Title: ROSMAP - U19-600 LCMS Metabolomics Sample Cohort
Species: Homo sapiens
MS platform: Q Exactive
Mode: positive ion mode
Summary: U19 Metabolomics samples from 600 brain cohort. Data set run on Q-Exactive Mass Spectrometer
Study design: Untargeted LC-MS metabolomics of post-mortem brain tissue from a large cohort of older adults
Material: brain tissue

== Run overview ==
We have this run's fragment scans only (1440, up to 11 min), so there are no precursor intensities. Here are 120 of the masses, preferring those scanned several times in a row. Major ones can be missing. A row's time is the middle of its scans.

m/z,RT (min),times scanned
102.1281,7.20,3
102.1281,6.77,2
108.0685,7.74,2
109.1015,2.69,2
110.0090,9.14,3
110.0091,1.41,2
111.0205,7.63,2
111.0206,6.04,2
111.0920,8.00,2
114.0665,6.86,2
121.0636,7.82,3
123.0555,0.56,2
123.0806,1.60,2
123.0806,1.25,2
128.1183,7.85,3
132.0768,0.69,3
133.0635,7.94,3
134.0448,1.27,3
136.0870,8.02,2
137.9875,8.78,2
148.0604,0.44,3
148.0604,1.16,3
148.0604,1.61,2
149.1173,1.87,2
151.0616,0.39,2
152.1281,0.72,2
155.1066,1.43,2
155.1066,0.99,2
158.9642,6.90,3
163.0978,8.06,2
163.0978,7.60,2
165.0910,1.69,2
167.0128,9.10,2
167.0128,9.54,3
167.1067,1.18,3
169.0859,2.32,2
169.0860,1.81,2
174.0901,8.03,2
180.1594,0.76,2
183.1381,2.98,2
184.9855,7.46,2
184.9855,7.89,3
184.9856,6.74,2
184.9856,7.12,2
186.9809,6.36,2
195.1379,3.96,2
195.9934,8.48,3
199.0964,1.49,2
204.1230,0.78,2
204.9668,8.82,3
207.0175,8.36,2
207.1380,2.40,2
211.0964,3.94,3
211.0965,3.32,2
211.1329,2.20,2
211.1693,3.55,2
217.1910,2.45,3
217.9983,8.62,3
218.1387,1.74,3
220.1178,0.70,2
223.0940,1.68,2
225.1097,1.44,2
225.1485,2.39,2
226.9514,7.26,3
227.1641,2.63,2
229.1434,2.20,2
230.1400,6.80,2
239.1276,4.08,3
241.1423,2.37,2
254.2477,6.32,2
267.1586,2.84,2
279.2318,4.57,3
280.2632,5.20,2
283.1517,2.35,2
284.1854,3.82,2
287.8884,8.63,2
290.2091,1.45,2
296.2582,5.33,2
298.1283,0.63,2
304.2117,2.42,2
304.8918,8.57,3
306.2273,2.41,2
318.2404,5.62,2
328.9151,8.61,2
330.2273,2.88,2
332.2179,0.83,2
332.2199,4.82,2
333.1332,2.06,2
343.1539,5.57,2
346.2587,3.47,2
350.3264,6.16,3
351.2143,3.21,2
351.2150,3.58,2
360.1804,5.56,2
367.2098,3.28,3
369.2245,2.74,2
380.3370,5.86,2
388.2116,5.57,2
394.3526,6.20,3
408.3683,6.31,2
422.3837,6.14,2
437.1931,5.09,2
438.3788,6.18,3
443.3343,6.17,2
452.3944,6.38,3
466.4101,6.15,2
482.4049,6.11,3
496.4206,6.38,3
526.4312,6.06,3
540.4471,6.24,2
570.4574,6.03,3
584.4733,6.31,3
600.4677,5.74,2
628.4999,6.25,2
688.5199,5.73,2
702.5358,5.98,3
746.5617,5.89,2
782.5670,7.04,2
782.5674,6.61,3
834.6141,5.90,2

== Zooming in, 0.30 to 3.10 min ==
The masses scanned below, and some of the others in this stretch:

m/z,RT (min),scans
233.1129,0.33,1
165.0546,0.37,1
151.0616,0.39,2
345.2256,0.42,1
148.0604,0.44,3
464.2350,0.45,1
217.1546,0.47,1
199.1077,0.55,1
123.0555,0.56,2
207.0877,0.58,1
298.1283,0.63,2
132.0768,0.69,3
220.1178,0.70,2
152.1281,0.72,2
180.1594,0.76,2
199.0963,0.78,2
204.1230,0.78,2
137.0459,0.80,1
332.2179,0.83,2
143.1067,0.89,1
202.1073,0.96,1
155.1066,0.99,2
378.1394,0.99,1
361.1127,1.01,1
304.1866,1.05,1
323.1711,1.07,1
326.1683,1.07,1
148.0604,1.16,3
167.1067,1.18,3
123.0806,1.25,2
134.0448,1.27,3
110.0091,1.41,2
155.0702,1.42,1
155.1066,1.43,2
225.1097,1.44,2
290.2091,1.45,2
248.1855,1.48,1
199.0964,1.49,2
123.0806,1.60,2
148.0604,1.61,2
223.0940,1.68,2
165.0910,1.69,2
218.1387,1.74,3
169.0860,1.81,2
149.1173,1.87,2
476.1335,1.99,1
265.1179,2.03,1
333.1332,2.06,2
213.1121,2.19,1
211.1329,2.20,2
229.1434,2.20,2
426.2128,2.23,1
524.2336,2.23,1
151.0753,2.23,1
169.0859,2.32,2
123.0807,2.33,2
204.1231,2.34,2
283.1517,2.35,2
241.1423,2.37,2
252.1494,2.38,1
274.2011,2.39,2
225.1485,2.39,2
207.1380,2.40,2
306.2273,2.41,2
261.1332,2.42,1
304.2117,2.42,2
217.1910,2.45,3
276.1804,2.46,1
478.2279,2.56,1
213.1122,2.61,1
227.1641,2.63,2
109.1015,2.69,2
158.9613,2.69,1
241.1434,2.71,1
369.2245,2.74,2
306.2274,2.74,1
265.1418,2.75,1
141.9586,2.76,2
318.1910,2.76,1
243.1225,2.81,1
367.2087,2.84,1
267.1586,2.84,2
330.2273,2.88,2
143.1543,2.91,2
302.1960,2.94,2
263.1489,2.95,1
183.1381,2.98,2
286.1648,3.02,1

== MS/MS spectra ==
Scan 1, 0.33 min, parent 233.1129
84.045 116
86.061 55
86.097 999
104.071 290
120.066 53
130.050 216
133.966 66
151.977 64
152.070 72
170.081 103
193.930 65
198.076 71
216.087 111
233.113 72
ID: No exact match. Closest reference: gamma-Glutamylleucine, CC(C)CC(NC(=O)CCC(N)C(=O)O)C(=O)O ([M+H]+ 261.1445), shifted by -28.0313 (-C2H4). Ion C9H17N2O5+, neutral C9H16N2O5. The scaffold is a hypothesis.
Peaks: 84.045 C4H6NO+ | 86.061 C4H8NO+ | 86.097 C5H12N+ | 104.071 C4H10NO2+ | 130.050 C5H8NO3+ | 170.081 C8H12NO3+ loss of CH5NO2 | 216.087 C9H14NO5+ loss of NH3 | 233.113 precursor

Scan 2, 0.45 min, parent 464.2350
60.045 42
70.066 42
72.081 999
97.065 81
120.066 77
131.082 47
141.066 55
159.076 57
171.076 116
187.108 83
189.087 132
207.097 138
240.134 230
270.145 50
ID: C18H34N5O9+; most likely C18H33N5O9 as [M+H]+. No structure assigned.
Structure candidates for C18H33N5O9 [M+H]+, most likely first: CC(N)C(=O)NC(CO)C(=O)NC(C(=O)NC(CO)C(=O)NC(C(=O)O)C(C)O)C(C)C (in silico) 0.12 | other 0.88
Peaks: 60.045 C2H6NO+ | 70.066 C4H8N+ | 72.081 C4H10N+ | 97.065 C6H9O+ | 120.066 C4H10NO3+ | 131.082 C5H11N2O2+ | 141.066 C6H9N2O2+ | 159.076 C6H11N2O3+ | 171.076 C7H11N2O3+ | 187.108 C8H15N2O3+ | 189.087 C7H13N2O4+ | 207.097 C7H15N2O5+ | 240.134 C11H18N3O3+ | 270.145 C12H20N3O4+

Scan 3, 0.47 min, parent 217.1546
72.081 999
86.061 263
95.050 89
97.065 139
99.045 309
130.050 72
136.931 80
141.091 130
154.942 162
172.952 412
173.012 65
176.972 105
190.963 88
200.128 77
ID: C10H21N2O3+; most likely C10H20N2O3 as [M+H]+. No structure assigned.
Structure candidates for C10H20N2O3 [M+H]+, most likely first: Valylvaline, CC(C)C(N)C(=O)NC(C(=O)O)C(C)C 0.19 | other 0.81
Peaks: 72.081 C4H10N+ | 86.061 C4H8NO+ | 95.050 C6H7O+ | 97.065 C6H9O+ | 99.045 C5H7O2+ | 130.050 C5H8NO3+ loss of C5H13N | 141.091 C8H13O2+ loss of C2H8N2O | 200.128 C10H18NO3+ loss of NH3

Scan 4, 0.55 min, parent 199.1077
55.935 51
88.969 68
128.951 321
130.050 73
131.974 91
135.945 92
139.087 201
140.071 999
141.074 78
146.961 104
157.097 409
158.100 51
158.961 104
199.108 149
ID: C9H15N2O3+; most likely C9H14N2O3 as [M+H]+. No structure assigned.
Peaks: 130.050 C5H8NO3+ loss of C4H7N | 139.087 C7H11N2O+ loss of C2H4O2 | 140.071 C7H10NO2+ loss of C2H5NO | 157.097 C7H13N2O2+ loss of C2H2O | 199.108 precursor

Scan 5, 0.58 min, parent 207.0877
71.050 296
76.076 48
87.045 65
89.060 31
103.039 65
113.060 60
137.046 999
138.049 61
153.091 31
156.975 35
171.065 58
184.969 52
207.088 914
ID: C9H11N4O2+; most likely C9H10N4O2 as [M+H]+. No structure assigned. Class: Imidazopyrimidines.
Structure candidates for C9H10N4O2 [M+H]+, most likely first: CC(=O)CCn1cnc2c(=O)[nH]cnc21 (in silico) 0.13 | CC(=O)CCn1cnc2nc[nH]c(=O)c21 (in silico) 0.07 | 9-(oxolan-2-yl)-1H-purin-6-one, O=c1[nH]cnc2c1ncn2C1CCCO1 0.04 | other 0.76
Peaks: 71.050 C4H7O+ | 87.045 C4H7O2+ | 113.060 C6H9O2+ loss of C3H2N4 | 137.046 C5H5N4O+ loss of C4H6O | 207.088 precursor

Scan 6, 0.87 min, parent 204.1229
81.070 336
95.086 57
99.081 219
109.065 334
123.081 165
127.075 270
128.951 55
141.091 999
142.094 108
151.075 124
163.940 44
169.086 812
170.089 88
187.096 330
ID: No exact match. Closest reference: gamma-Octanolactone, CCCCC1CCC(=O)O1 ([M+NH4]+ 160.1332), shifted by +43.9898 (+CO2). That gives C9H14O4 ([M+NH4]+). The formula is firmer than the structure.
Peaks: 81.070 C6H9+ | 127.075 C7H11O2+ loss of C2H7NO2 | 141.091 C8H13O2+ loss of CH5NO2 | 151.075 C9H11O2+ loss of 2 H2O + NH3 | 169.086 C9H13O3+ loss of H2O + NH3 | 187.096 C9H15O4+ loss of NH3

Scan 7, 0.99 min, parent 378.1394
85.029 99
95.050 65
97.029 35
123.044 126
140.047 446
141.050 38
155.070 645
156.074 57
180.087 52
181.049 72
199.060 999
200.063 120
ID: [M+NH4]+ of C15H20O10: Glucosyringic acid, COc1cc(C(=O)O)cc(OC)c1OC1OC(CO)C(O)C(O)C1O, or an isomer much like it.
Structure candidates for C15H20O10 [M+NH4]+, most likely first: Glucosyringic acid, COc1cc(C(=O)O)cc(OC)c1OC1OC(CO)C(O)C(O)C1O 0.40 | Benzoic acid + 1O, 2MeO, O-Hex, COc1cc(C(=O)OC2OC(CO)C(O)C(O)C2O)cc(OC)c1O 0.12 | other 0.48
Peaks: 85.029 C4H5O2+ | 95.050 C6H7O+ | 123.044 C7H7O2+ | 140.047 C7H8O3+• | 155.070 C8H11O3+ | 180.087 C6H14NO5+ | 181.049 C9H9O4+ | 199.060 C9H11O5+

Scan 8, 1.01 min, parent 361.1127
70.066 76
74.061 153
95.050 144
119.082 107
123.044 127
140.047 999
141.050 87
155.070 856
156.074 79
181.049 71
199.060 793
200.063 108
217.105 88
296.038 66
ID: Elutes with scan 7, and the two masses fit one molecule, C15H20O10, as [M+NH4]+ there and [M+H]+ here. The ion is then C15H21O10+.
Structure candidates for C15H20O10 [M+H]+, most likely first: Benzoic acid + 1O, 2MeO, O-Hex, COc1cc(C(=O)OC2OC(CO)C(O)C(O)C2O)cc(OC)c1O 0.29 | Glucosyringic acid, COc1cc(C(=O)O)cc(OC)c1OC1OC(CO)C(O)C(O)C1O 0.13 | other 0.58
Peaks: 95.050 C6H7O+ | 123.044 C7H7O2+ | 140.047 C7H8O3+• | 155.070 C8H11O3+ | 181.049 C9H9O4+ | 199.060 C9H11O5+

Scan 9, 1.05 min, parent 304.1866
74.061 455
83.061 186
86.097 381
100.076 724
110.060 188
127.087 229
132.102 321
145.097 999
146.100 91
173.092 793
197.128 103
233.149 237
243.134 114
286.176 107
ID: [M+H]+ of C13H25N3O5; a weak lead is Ala-Thr-Leu, CC(C)CC(NC(=O)C(NC(=O)C(C)N)C(C)O)C(=O)O or something close to it.
Structure candidates for C13H25N3O5 [M+H]+, most likely first: Ala-Thr-Leu, CC(C)CC(NC(=O)C(NC(=O)C(C)N)C(C)O)C(=O)O 0.27 | Ala-Thr-Ile, CCC(C)C(NC(=O)C(NC(=O)C(C)N)C(C)O)C(=O)O 0.07 | other 0.66
Peaks: 74.061 C3H8NO+ | 83.061 C4H7N2+ | 86.097 C5H12N+ | 100.076 C5H10NO+ | 110.060 C6H8NO+ | 127.087 C6H11N2O+ | 132.102 C6H14NO2+ | 145.097 C6H13N2O2+ | 173.092 C7H13N2O3+ | 197.128 C10H17N2O2+ | 233.149 C10H21N2O4+ loss of C3H5NO | 243.134 C11H19N2O4+ loss of C2H7NO | 286.176 C13H24N3O4+ loss of H2O

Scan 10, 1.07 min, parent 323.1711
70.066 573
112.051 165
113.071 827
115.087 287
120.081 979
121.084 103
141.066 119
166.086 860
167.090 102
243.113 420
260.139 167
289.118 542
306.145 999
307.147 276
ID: C15H23N4O4+; most likely C15H22N4O4 as [M+H]+. No structure assigned.
Structure candidates for C15H22N4O4 [M+H]+, most likely first: NC(=O)NCCCC(N)C(=O)NC(Cc1ccccc1)C(=O)O (in silico) 0.21 | other 0.79
Peaks: 70.066 C4H8N+ | 112.051 C4H6N3O+ | 113.071 C5H9N2O+ | 115.087 C5H11N2O+ | 120.081 C8H10N+ | 141.066 C6H9N2O2+ | 166.086 C9H12NO2+ | 243.113 C14H15N2O2+ | 260.139 C14H18N3O2+ loss of CH5NO2 | 306.145 C15H20N3O4+ loss of NH3

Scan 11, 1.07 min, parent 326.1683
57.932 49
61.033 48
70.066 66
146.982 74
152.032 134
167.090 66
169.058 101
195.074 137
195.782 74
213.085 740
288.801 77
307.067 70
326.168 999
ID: Comes out with scan 9, and the two masses fit one molecule, C13H25N3O5, as [M+H]+ there and [M+Na]+ here. The ion is then C13H25N3NaO5+.
Peaks: 70.066 C4H8N+ | 152.032 C5H7NNaO3+ | 169.058 C5H10N2NaO3+ | 195.074 C7H12N2NaO3+ | 213.085 C7H14N2NaO4+ | 326.168 precursor

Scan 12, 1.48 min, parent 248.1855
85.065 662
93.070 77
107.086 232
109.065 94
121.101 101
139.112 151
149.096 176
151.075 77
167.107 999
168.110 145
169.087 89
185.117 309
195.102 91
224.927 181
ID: C12H26NO4+; most likely C12H22O4 as [M+NH4]+. No structure assigned.
Peaks: 85.065 C5H9O+ | 93.070 C7H9+ | 107.086 C8H11+ | 109.065 C7H9O+ | 121.101 C9H13+ | 139.112 C9H15O+ | 149.096 C10H13O+ | 167.107 C10H15O2+ | 185.117 C10H17O3+

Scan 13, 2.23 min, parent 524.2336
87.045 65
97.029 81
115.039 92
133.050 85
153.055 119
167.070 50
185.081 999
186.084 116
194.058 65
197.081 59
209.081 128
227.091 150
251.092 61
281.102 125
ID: Level 3: related to the [M+NH4]+ ion of Kelampayoside A, COc1cc(OC2OC(COC3OCC(O)(CO)C3O)C(O)C(O)C2O)cc(OC)c1OC, with +C2H4 (+28.0313 Da). Likely C22H34O13, observed as [M+NH4]+. Treat the relationship as a lead only.
Peaks: 87.045 C4H7O2+ | 97.029 C5H5O2+ | 115.039 C5H7O3+ | 133.050 C5H9O4+ | 153.055 C8H9O3+ | 167.070 C9H11O3+ | 185.081 C9H13O4+ | 197.081 C10H13O4+ | 209.081 C11H13O4+ | 227.091 C11H15O5+ | 251.092 C13H15O5+

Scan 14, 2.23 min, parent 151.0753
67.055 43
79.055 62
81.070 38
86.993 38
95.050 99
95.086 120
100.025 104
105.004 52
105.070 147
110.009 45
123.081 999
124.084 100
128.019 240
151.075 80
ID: Ion formula C9H11O2+; adduct and structure open.
Peaks: 67.055 C5H7+ loss of C4H4O2 | 79.055 C6H7+ loss of C3H4O2 | 95.050 C6H7O+ loss of C3H4O | 95.086 C7H11+ loss of C2O2 | 105.070 C8H9+ loss of CH2O2 | 123.081 C8H11O+ loss of CO | 151.075 precursor

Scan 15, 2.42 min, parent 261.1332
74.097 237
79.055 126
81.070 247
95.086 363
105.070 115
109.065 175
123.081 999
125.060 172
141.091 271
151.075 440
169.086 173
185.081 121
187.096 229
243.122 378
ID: C12H21O6+; most likely C12H20O6 as [M+H]+. No structure assigned.
Peaks: 79.055 C6H7+ | 81.070 C6H9+ | 95.086 C7H11+ | 105.070 C8H9+ | 109.065 C7H9O+ | 123.081 C8H11O+ | 125.060 C7H9O2+ | 141.091 C8H13O2+ | 151.075 C9H11O2+ | 169.086 C9H13O3+ loss of C3H8O3 | 185.081 C9H13O4+ loss of C3H8O2 | 187.096 C9H15O4+ loss of C3H6O2 | 243.122 C12H19O5+ loss of H2O

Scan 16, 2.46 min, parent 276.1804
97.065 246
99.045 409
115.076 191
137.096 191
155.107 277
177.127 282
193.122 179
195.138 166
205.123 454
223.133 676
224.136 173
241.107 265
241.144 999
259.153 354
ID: Ion formula C13H26NO5+; adduct and structure open.
Peaks: 97.065 C6H9O+ | 99.045 C5H7O2+ | 115.076 C6H11O2+ | 137.096 C9H13O+ | 155.107 C9H15O2+ | 177.127 C12H17O+ | 193.122 C12H17O2+ | 195.138 C12H19O2+ | 205.123 C13H17O2+ | 223.133 C13H19O3+ loss of 2 H2O + NH3 | 241.144 C13H21O4+ loss of H2O + NH3

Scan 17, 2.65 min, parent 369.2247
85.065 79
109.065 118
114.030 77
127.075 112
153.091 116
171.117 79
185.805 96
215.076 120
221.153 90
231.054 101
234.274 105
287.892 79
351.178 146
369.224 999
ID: Ion formula C18H34NaO6+; adduct and structure open. A better scan would help confirm this.

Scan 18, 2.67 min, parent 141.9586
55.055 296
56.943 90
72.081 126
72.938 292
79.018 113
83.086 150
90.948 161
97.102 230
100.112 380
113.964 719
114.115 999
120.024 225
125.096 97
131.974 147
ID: Reads as inorganic or metal-containing ion.

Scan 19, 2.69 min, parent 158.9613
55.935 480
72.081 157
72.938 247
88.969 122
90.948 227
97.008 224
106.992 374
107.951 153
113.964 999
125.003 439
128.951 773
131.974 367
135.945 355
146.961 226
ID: Reads as salt cluster ion.

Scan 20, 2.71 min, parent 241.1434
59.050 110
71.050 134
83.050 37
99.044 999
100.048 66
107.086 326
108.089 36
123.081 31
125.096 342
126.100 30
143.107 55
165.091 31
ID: C13H21O4+; most likely C13H20O4 as [M+H]+. No structure assigned.
Structure candidates for C13H20O4 [M+H]+, most likely first: 6,6-dimethylundecane-2,5,7,10-tetrone, CC(=O)CCC(=O)C(C)(C)C(=O)CCC(C)=O (in silico) 0.13 | tridecane-2,5,9,12-tetrone, CC(=O)CCC(=O)CCCC(=O)CCC(C)=O 0.08 | CC12CCC3(OO1)C(C)(C)CCC(=O)C3(C)O2 0.03 | other 0.76
Peaks: 59.050 C3H7O+ | 71.050 C4H7O+ | 99.044 C5H7O2+ | 107.086 C8H11+ | 125.096 C8H13O+ | 143.107 C8H15O2+ loss of C5H6O2

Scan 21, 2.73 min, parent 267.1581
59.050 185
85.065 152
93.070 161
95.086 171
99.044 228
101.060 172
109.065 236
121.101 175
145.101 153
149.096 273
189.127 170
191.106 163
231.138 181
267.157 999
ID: Neutral losses: 2 H2O to 231.138, C6H10O4 to 121.101. Small ions: 149.096 C10H13O+, 145.101 C11H13+, 121.101 C9H13+, 109.065 C7H9O+, 101.060 C5H9O2+, 99.044 C5H7O2+, 95.086 C7H11+, 93.070 C7H9+, 85.065 C5H9O+. Formula: undetermined. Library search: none. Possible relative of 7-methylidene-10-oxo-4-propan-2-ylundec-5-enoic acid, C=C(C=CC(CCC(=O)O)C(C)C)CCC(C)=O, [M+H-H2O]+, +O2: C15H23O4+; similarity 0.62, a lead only.

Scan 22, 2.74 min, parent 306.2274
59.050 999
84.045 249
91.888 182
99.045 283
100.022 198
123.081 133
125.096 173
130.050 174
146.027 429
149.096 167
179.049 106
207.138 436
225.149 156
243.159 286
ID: Ion formula probably C15H32NO5+.
Peaks: 59.050 C3H7O+ | 99.045 C5H7O2+ | 123.081 C8H11O+ | 125.096 C8H13O+ | 149.096 C10H13O+ | 207.138 C13H19O2+ | 225.149 C13H21O3+ | 243.159 C13H23O4+

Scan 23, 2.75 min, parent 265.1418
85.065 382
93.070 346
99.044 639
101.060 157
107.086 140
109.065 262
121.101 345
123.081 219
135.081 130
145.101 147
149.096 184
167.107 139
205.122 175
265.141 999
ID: Neutral losses: C2H4O2 to 205.122. Small ions: 149.096 C10H13O+, 145.101 C11H13+, 135.081 C9H11O+, 123.081 C8H11O+, 121.101 C9H13+, 109.065 C7H9O+, 107.086 C8H11+, 101.060 C5H9O2+, 99.044 C5H7O2+, 93.070 C7H9+, 85.065 C5H9O+. Formula: undetermined. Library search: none.

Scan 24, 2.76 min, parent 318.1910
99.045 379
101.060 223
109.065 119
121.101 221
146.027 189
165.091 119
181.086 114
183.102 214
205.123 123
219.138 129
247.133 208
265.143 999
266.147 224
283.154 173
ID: C15H28NO6+; most likely C15H24O6 as [M+NH4]+. No structure assigned.
Peaks: 99.045 C5H7O2+ | 101.060 C5H9O2+ | 109.065 C7H9O+ | 121.101 C9H13+ | 165.091 C10H13O2+ | 183.102 C10H15O3+ | 205.123 C13H17O2+ | 219.138 C14H19O2+ | 247.133 C15H19O3+ | 265.143 C15H21O4+ loss of 2 H2O + NH3 | 283.154 C15H23O5+ loss of H2O + NH3

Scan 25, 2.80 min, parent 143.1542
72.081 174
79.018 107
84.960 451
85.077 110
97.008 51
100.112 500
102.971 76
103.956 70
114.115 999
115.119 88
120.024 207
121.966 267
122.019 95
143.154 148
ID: C8H19N2+; most likely C8H18N2 as [M+H]+. No structure assigned.
Peaks: 72.081 C4H10N+ loss of C4H9N | 85.077 C4H9N2+ loss of C4H10 | 100.112 C6H14N+ loss of C2H5N | 143.154 precursor

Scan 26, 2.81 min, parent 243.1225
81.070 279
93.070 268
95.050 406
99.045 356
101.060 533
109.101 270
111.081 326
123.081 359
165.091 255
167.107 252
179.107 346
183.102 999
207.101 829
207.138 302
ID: Ion formula C12H19O5+; adduct and structure open.
Peaks: 81.070 C6H9+ | 93.070 C7H9+ | 95.050 C6H7O+ | 99.045 C5H7O2+ | 101.060 C5H9O2+ | 109.101 C8H13+ | 111.081 C7H11O+ | 123.081 C8H11O+ | 165.091 C10H13O2+ loss of C2H6O3 | 167.107 C10H15O2+ loss of C2H4O3 | 179.107 C11H15O2+ loss of CH2O2 + H2O | 183.102 C10H15O3+ loss of C2H4O2 | 207.101 C12H15O3+ loss of 2 H2O

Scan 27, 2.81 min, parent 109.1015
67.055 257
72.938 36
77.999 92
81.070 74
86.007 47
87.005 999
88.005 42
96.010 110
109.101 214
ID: Ion formula C8H13+; adduct and structure open. A better scan would help confirm this. Some main peaks are unassigned, so the spectrum may be mixed.

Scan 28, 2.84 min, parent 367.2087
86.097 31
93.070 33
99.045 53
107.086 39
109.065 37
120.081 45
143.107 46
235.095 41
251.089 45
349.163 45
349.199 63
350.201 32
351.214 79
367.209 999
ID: Neutral losses: H2O to 349.199. Small ions: 143.107 C8H15O2+, 120.081 C8H10N+, 109.065 C7H9O+, 107.086 C8H11+, 99.045 C5H7O2+, 93.070 C7H9+, 86.097 C5H12N+. Formula: undetermined. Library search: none.

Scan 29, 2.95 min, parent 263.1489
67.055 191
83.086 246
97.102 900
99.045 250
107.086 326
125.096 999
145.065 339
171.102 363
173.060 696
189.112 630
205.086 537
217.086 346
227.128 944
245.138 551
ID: Ion C12H23O6+; neutral C12H22O6, RDBE 2; structure open.
Peaks: 67.055 C5H7+ | 83.086 C6H11+ | 97.102 C7H13+ | 99.045 C5H7O2+ | 107.086 C8H11+ | 125.096 C8H13O+ | 145.065 C10H9O+ | 171.102 C9H15O3+ loss of C3H8O3 | 189.112 C9H17O4+ loss of C3H6O2 | 227.128 C12H19O4+ loss of 2 H2O | 245.138 C12H21O5+ loss of H2O

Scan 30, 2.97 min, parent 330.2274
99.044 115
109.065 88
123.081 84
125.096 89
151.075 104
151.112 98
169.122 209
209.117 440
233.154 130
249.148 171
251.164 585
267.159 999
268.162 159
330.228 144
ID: C17H32NO5+; most likely C17H28O5 as [M+NH4]+. No structure assigned.
Structure candidates for C17H28O5 [M+NH4]+, most likely first: Arteether, CCOC1OC2OC3(C)CCC4C(C)CCC(C1C)C24OO3 0.23 | other 0.77
Peaks: 99.044 C5H7O2+ | 109.065 C7H9O+ | 123.081 C8H11O+ | 125.096 C8H13O+ | 151.075 C9H11O2+ | 151.112 C10H15O+ | 169.122 C10H17O2+ | 233.154 C15H21O2+ | 249.148 C15H21O3+ | 251.164 C15H23O3+ | 267.159 C15H23O4+ | 330.228 precursor

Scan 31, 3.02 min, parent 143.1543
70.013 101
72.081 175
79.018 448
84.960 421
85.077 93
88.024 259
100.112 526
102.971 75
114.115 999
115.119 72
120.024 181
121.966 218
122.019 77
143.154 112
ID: C8H19N2+; most likely C8H18N2 as [M+H]+. No structure assigned.
Peaks: 72.081 C4H10N+ loss of C4H9N | 85.077 C4H9N2+ loss of C4H10 | 100.112 C6H14N+ loss of C2H5N | 143.154 precursor

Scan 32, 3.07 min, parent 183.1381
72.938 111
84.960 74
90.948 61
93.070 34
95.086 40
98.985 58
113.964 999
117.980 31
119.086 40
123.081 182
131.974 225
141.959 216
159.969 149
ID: Ion formula C11H19O2+; adduct and structure open. A better scan would help confirm this. Some main peaks are unassigned, so the spectrum may be mixed.

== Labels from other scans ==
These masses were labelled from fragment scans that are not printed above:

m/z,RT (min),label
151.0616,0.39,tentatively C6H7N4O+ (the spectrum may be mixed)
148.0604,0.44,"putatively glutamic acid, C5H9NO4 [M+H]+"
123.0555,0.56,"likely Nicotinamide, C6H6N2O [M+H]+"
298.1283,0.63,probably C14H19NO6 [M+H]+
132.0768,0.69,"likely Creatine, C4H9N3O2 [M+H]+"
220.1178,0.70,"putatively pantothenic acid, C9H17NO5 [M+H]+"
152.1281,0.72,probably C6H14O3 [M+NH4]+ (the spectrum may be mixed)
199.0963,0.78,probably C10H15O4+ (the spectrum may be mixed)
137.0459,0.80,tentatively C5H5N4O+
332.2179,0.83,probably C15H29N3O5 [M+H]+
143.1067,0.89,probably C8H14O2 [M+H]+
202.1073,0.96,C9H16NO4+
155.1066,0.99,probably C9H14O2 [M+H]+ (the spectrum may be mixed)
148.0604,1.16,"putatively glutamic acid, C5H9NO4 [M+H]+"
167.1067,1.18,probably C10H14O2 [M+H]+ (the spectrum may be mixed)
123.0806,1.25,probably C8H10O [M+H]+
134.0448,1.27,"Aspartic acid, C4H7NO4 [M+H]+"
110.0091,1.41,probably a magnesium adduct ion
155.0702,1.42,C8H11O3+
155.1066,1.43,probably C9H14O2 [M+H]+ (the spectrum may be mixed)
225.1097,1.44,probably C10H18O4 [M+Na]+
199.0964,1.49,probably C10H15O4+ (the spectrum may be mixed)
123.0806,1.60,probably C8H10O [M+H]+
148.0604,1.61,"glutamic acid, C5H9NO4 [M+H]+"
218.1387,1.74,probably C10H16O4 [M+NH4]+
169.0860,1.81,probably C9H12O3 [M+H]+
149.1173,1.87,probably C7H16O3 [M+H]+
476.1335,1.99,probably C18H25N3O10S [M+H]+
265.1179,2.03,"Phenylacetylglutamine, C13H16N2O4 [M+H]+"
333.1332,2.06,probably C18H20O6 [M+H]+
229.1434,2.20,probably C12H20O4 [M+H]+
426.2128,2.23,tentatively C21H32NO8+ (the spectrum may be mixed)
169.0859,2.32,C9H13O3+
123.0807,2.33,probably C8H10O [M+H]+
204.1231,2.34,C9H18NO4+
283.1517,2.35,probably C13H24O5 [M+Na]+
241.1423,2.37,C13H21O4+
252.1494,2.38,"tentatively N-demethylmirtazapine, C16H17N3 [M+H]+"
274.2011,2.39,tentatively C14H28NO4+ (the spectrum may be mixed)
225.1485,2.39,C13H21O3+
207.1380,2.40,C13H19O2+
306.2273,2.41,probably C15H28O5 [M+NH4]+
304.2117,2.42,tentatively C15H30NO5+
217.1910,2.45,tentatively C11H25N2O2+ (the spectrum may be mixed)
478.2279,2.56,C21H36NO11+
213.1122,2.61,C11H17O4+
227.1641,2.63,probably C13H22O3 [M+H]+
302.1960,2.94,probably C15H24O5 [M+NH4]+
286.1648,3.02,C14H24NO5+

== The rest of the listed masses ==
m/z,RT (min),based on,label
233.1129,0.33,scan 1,probably C9H16N2O5 [M+H]+
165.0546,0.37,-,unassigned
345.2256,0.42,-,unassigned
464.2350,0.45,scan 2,probably C18H33N5O9 [M+H]+
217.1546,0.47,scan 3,probably C10H20N2O3 [M+H]+
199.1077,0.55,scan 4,probably C9H14N2O3 [M+H]+
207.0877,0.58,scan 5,probably C9H10N4O2 [M+H]+
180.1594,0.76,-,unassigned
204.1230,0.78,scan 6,probably C9H14O4 [M+NH4]+
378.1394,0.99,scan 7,"Glucosyringic acid or an isomer, C15H20O10 [M+NH4]+"
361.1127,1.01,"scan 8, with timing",probably [M+H]+ of the molecule that gives 378.1394 (Glucosyringic acid or an isomer)
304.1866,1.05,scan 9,"tentatively Ala-Thr-Leu or an isomer, C13H25N3O5 [M+H]+"
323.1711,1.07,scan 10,probably C15H22N4O4 [M+H]+
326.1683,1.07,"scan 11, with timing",probably [M+Na]+ of the molecule that gives 304.1866 (tentatively Ala-Thr-Leu or an isomer)
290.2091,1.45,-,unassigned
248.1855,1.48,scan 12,probably C12H22O4 [M+NH4]+
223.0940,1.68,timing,probably [M+Na]+ of the molecule that gives 218.1387 (C10H16O4)
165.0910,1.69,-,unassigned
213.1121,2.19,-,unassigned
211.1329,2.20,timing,probably [M+H-H2O]+ of the molecule that gives 229.1434 (C12H20O4)
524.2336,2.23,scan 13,probably C22H34O13 [M+NH4]+
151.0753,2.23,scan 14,C9H11O2+
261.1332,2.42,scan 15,probably C12H20O6 [M+H]+
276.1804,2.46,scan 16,C13H26NO5+
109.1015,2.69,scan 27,probably C8H13+ (the spectrum may be mixed)
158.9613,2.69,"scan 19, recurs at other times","probably a salt cluster ion (perhaps background, or a peak's tail)"
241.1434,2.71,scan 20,probably C13H20O4 [M+H]+
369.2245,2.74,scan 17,probably C18H34NaO6+
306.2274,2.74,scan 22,tentatively C15H32NO5+
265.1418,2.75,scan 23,unassigned
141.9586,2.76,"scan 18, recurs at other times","probably an inorganic or metal-containing ion (perhaps background, or a peak's tail)"
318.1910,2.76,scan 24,probably C15H24O6 [M+NH4]+
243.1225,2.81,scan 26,C12H19O5+
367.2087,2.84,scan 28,unassigned
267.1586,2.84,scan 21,unassigned
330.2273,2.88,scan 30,probably C17H28O5 [M+NH4]+
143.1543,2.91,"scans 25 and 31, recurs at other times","probably C8H18N2 [M+H]+ (perhaps background, or a peak's tail)"
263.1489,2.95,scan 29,C12H23O6+
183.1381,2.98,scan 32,probably C11H19O2+ (the spectrum may be mixed)

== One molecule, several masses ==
- At 0.99 min, 2 masses probably come from one molecule, Glucosyringic acid or an isomer (C15H20O10): 378.1394 [M+NH4]+ and 361.1127 [M+H]+.
- At 1.05 min, 2 masses probably come from one molecule, tentatively Ala-Thr-Leu or an isomer (C13H25N3O5): 304.1866 [M+H]+ and 326.1683 [M+Na]+.
- At 1.74 min, 2 masses probably come from one molecule, C10H16O4: 218.1387 [M+NH4]+ and 223.0940 [M+Na]+.
- At 2.20 min, 2 masses probably come from one molecule, C12H20O4: 229.1434 [M+H]+ and 211.1329 [M+H-H2O]+.